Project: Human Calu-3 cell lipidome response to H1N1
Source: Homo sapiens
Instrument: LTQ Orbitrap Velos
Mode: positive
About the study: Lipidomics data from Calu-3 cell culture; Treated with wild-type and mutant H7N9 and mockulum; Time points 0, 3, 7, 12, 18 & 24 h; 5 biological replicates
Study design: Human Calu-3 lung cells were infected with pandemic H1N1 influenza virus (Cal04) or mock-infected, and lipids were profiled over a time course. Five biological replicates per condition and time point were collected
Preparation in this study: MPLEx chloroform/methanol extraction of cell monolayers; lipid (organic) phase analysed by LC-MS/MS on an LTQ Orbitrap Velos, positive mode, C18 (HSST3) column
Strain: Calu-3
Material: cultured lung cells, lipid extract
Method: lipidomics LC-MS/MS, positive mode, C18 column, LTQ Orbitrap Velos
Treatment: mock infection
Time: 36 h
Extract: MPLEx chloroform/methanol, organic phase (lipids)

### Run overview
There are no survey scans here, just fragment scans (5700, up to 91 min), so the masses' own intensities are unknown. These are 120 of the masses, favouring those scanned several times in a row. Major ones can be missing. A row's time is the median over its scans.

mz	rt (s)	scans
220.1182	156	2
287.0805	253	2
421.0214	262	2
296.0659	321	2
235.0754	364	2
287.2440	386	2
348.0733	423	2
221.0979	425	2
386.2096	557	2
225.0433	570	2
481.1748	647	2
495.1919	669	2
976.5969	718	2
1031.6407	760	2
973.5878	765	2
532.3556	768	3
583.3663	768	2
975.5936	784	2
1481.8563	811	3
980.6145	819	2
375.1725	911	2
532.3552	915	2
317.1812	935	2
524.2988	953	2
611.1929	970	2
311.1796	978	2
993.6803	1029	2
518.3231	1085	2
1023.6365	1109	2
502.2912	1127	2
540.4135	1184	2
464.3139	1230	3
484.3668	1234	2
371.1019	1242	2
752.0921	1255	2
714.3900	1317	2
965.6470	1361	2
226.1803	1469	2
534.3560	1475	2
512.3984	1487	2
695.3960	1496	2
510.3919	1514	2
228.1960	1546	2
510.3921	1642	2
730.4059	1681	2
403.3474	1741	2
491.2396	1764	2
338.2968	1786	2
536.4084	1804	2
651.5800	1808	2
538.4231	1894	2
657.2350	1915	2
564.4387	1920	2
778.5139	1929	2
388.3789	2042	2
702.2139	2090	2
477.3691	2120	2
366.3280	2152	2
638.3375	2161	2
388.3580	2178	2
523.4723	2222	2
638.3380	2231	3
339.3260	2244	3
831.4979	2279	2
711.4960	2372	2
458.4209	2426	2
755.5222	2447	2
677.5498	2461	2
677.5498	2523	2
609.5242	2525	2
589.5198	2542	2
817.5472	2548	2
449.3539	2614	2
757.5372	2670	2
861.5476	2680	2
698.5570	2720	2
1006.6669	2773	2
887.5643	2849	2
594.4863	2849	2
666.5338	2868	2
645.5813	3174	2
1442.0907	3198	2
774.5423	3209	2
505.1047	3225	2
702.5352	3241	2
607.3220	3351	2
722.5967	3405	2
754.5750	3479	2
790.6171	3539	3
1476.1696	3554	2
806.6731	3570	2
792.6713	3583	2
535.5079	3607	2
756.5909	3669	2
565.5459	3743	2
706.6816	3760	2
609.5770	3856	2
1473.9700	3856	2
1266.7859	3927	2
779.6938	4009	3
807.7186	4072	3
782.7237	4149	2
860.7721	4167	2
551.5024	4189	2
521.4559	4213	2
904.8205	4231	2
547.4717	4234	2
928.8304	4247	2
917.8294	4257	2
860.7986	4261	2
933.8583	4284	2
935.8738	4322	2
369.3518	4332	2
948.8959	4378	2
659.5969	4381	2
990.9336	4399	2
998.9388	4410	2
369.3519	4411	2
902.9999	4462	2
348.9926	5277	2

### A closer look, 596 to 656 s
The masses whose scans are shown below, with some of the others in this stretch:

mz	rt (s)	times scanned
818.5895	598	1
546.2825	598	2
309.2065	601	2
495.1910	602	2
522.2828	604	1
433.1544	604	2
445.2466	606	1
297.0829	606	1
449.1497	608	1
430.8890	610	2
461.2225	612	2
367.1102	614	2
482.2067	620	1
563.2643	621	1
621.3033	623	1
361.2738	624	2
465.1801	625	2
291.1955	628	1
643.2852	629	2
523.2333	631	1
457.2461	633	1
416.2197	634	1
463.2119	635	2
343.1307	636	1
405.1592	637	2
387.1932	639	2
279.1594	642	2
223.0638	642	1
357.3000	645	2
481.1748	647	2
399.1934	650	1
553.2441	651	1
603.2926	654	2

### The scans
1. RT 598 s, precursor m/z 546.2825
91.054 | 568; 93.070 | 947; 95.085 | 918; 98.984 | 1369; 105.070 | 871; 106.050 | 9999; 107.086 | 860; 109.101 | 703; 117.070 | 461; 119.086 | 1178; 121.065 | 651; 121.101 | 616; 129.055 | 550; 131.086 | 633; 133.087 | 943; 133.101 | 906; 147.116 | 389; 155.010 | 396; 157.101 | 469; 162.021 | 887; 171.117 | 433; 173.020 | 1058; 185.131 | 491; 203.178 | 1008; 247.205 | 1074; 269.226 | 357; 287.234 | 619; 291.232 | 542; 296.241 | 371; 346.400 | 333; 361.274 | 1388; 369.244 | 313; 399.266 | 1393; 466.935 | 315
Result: Likely the lipid LPS 20:4 (C26H44NO9P, [M+H]+).
Peak assignments: 399.266 = C22H40O4P+ (loss of C4H5NO5) | 361.274 = C23H37O3+ (loss of C3H8NO6P) | 291.232 = C19H31O2+ | 247.205 = C17H27O+ | 203.178 = C15H23+ | 173.020 = C3H10O6P+ | 171.117 = C13H15+ | 157.101 = C12H13+ | 133.101 = C10H13+ | 133.087 = C6H13O3+ | 131.086 = C10H11+ | 129.055 = C6H9O3+ | 121.101 = C9H13+ | 121.065 = C8H9O+ | 119.086 = C9H11+ | 117.070 = C9H9+ | 109.101 = C8H13+ | 107.086 = C8H11+ | 106.050 = C3H8NO3+ | 105.070 = C8H9+ | 98.984 = H4O4P+ | 95.085 = C7H11+ | 93.070 = C7H9+ | 91.054 = C7H7+

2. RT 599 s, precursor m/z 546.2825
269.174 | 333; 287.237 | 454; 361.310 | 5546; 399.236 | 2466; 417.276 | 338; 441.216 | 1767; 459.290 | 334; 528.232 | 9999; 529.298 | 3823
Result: The ion is C26H45NO9P+. A better scan would help confirm this. Some main peaks are unassigned, so the spectrum may be mixed.

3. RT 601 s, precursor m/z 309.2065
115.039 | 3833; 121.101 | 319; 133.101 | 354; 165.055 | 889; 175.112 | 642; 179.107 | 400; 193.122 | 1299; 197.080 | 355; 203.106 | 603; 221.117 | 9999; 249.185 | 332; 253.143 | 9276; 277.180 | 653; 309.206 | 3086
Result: The ion is C18H29O4+.
Peak assignments: 309.206 = C18H29O4+ (precursor) | 277.180 = C17H25O3+ (loss of CH4O) | 253.143 = C14H21O4+ (loss of C4H8) | 221.117 = C13H17O3+ (loss of C5H12O) | 193.122 = C12H17O2+ (loss of C6H12O2) | 179.107 = C11H15O2+ (loss of C7H14O2) | 175.112 = C12H15O+ (loss of C6H14O3) | 165.055 = C9H9O3+ (loss of C9H20O) | 115.039 = C5H7O3+ (loss of C13H22O)

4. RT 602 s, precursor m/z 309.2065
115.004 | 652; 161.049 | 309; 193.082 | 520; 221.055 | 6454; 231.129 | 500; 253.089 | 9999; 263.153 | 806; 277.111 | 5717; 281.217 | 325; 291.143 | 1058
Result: The ion is C18H29O4+. A better scan would help confirm this. Some main peaks are unassigned, so the spectrum may be mixed.

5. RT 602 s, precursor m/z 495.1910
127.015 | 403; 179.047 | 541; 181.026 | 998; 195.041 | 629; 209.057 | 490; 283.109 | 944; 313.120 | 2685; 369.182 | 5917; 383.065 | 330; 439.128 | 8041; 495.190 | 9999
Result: Losses from the precursor: C4H8 to 439.128. Formula candidates: C21H37O9P2+ 0.63. If right, neutral C21H36O9P2, [M+H]+. If C21H37O9P2+: assigned product ions: 439.128 C17H29O9P2+, 383.065 C13H21O9P2+, 369.182 C19H30O5P+, 313.120 C15H22O5P+, 283.109 C14H20O4P+, 209.057 C7H14O5P+, 195.041 C6H12O5P+, 181.026 C5H10O5P+, 179.047 C6H12O4P+, 127.015 C2H8O4P+.

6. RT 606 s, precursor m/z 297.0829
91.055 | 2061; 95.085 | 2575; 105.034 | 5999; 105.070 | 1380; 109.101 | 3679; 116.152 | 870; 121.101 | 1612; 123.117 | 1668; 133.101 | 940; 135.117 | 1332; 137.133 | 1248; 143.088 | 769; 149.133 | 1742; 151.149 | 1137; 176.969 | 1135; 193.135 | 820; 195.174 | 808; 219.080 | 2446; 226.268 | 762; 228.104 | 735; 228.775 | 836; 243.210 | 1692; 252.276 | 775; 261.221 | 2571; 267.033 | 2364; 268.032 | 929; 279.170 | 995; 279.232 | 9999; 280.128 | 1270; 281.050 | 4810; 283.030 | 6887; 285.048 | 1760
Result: Fragments with one fitting formula: 133.101 C10H13+, 105.070 C8H9+, 95.085 C7H11+, 91.055 C7H7+. Possible markers: 91.055 (benzyl or tropylium).

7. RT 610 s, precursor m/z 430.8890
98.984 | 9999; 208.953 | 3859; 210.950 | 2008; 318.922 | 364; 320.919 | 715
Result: Reads as inorganic or metal-containing ion.

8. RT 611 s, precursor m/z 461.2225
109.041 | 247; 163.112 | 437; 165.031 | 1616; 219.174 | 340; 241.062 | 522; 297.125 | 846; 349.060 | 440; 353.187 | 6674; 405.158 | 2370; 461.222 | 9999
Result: Fragments with one fitting formula: 163.112 C11H15O+. Formula candidates: C22H39O6P2+ 0.17.

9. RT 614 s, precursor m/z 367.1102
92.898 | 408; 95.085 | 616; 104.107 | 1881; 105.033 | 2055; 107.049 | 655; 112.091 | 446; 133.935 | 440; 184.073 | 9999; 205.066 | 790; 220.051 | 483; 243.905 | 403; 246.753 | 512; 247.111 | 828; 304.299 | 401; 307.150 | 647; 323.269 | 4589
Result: Fragments with one fitting formula: 104.107 C5H14NO+, 95.085 C7H11+. Possible markers: 104.107 (choline).

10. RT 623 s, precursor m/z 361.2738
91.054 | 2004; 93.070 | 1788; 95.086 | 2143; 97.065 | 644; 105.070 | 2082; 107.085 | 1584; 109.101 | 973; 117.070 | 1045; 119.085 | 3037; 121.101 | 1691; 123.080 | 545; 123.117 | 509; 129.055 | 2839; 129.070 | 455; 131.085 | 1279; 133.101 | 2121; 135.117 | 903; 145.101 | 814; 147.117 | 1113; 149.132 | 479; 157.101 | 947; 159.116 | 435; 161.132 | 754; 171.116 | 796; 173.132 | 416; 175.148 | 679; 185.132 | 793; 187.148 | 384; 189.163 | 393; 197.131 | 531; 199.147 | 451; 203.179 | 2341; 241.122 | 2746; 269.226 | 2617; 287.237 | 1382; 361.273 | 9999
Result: The ion is C23H37O3+.
Peak assignments: 361.273 = C23H37O3+ (precursor) | 287.237 = C20H31O+ (loss of C3H6O2) | 269.226 = C20H29+ (loss of C3H8O3) | 203.179 = C15H23+ (loss of C8H14O3) | 199.147 = C15H19+ (loss of C8H18O3) | 189.163 = C14H21+ (loss of C9H16O3) | 187.148 = C14H19+ (loss of C9H18O3) | 185.132 = C14H17+ (loss of C9H20O3) | 175.148 = C13H19+ (loss of C10H18O3) | 173.132 = C13H17+ (loss of C10H20O3) | 171.116 = C13H15+ (loss of C10H22O3) | 161.132 = C12H17+ | 159.116 = C12H15+ | 157.101 = C12H13+ | 149.132 = C11H17+ | 147.117 = C11H15+ | 145.101 = C11H13+ | 135.117 = C10H15+ | 133.101 = C10H13+ | 131.085 = C10H11+ | 129.070 = C10H9+ | 129.055 = C6H9O3+ | 123.117 = C9H15+ | 123.080 = C8H11O+ | 121.101 = C9H13+ | 119.085 = C9H11+ | 117.070 = C9H9+ | 109.101 = C8H13+ | 107.085 = C8H11+ | 105.070 = C8H9+ | 97.065 = C6H9O+ | 95.086 = C7H11+ | 93.070 = C7H9+ | 91.054 = C7H7+

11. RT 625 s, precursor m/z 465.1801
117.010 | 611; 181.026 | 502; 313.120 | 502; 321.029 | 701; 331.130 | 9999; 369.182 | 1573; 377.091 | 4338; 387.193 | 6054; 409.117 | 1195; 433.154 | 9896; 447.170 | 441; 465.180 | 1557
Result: Losses from the precursor: CH4O to 433.154, C4H8 to 409.117. Formula candidates: C20H35O8P2+ 0.60. If right, neutral C20H34O8P2, [M+H]+. If C20H35O8P2+: fragments: 447.170 C20H33O7P2+, 433.154 C19H31O7P2+, 409.117 C16H27O8P2+, 377.091 C15H23O7P2+, 369.182 C19H30O5P+, 321.029 C11H15O7P2+, 313.120 C15H22O5P+, 181.026 C5H10O5P+.

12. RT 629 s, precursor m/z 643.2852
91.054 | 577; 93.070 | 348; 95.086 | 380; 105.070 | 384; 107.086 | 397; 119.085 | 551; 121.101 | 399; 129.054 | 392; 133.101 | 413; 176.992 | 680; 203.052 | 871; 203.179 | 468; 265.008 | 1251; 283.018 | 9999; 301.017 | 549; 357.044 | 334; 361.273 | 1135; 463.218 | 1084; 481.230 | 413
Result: Likely the lipid LPI 20:4 (C29H49O12P, [M+Na]+).
Peak assignments: 283.018 = C6H13NaO9P+ | 265.008 = C6H11NaO8P+ | 203.179 = C15H23+ | 203.052 = C6H12NaO6+ | 176.992 = C3H7NaO5P+ | 133.101 = C10H13+ | 119.085 = C9H11+ | 91.054 = C7H7+

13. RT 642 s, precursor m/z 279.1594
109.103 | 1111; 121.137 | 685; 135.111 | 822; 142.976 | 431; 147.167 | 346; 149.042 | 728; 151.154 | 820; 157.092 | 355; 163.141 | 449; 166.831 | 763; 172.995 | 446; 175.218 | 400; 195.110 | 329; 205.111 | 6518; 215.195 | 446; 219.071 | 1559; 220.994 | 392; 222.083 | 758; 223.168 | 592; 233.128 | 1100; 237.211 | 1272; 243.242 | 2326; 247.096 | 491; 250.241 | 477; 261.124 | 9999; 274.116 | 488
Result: Ion formula probably C16H23O4+. A better scan would help confirm this. Some main peaks are unassigned, so the spectrum may be mixed.

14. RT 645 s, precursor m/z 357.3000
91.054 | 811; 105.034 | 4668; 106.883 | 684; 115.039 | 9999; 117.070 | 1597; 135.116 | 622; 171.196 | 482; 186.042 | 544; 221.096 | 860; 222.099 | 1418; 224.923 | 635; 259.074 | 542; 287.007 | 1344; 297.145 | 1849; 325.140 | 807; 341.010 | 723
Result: Formula candidates: C21H41O4+ 0.56. If right, neutral C21H40O4, [M+H]+. If C21H41O4+: fragments: 135.116 C10H15+, 117.070 C9H9+, 115.039 C5H7O3+, 105.034 C7H5O+, 91.054 C7H7+.

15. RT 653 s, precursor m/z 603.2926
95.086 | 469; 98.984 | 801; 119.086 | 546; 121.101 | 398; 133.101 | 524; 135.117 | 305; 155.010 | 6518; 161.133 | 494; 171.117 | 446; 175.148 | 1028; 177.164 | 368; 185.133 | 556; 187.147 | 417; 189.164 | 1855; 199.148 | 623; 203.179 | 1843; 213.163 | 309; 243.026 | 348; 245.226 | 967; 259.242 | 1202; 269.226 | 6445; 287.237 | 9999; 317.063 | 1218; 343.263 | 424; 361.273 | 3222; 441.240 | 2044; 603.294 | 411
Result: Ion formula probably C29H48O11P+.
Peak assignments: 603.294 = C29H48O11P+ (precursor) | 441.240 = C23H38O6P+ (loss of C6H10O5) | 361.273 = C23H37O3+ | 343.263 = C23H35O2+ | 317.063 = C9H18O10P+ | 287.237 = C20H31O+ | 269.226 = C20H29+ | 259.242 = C19H31+ | 245.226 = C18H29+ | 203.179 = C15H23+ | 199.148 = C15H19+ | 189.164 = C14H21+ | 187.147 = C14H19+ | 185.133 = C14H17+ | 175.148 = C13H19+ | 171.117 = C13H15+ | 161.133 = C12H17+ | 155.010 = C3H8O5P+ | 133.101 = C10H13+ | 119.086 = C9H11+ | 98.984 = H4O4P+ | 95.086 = C7H11+

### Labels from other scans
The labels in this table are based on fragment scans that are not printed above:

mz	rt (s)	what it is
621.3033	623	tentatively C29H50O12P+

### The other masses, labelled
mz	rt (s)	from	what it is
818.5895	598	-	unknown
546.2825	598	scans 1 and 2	likely LPS 20:4, C26H44NO9P [M+H]+
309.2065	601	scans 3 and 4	C18H29O4+
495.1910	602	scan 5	unknown
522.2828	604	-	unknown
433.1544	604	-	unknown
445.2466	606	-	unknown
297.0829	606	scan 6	unknown
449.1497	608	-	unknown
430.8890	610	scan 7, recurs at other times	probably an inorganic or metal-containing ion (perhaps background, or a peak's tail)
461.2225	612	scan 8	unknown
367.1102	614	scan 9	unknown
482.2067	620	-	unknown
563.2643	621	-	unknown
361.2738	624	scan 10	C23H37O3+
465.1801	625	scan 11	unknown
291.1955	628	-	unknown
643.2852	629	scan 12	likely LPI 20:4, C29H49O12P [M+Na]+
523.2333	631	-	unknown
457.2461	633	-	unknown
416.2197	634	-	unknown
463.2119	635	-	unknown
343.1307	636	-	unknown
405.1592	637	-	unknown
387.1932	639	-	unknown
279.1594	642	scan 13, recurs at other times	tentatively C16H23O4+ (the spectrum may be mixed) (perhaps background, or a peak's tail)
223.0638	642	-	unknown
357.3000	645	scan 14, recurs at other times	unknown (perhaps background, or a peak's tail)
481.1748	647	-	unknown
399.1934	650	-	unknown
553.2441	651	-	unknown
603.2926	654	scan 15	tentatively C29H48O11P+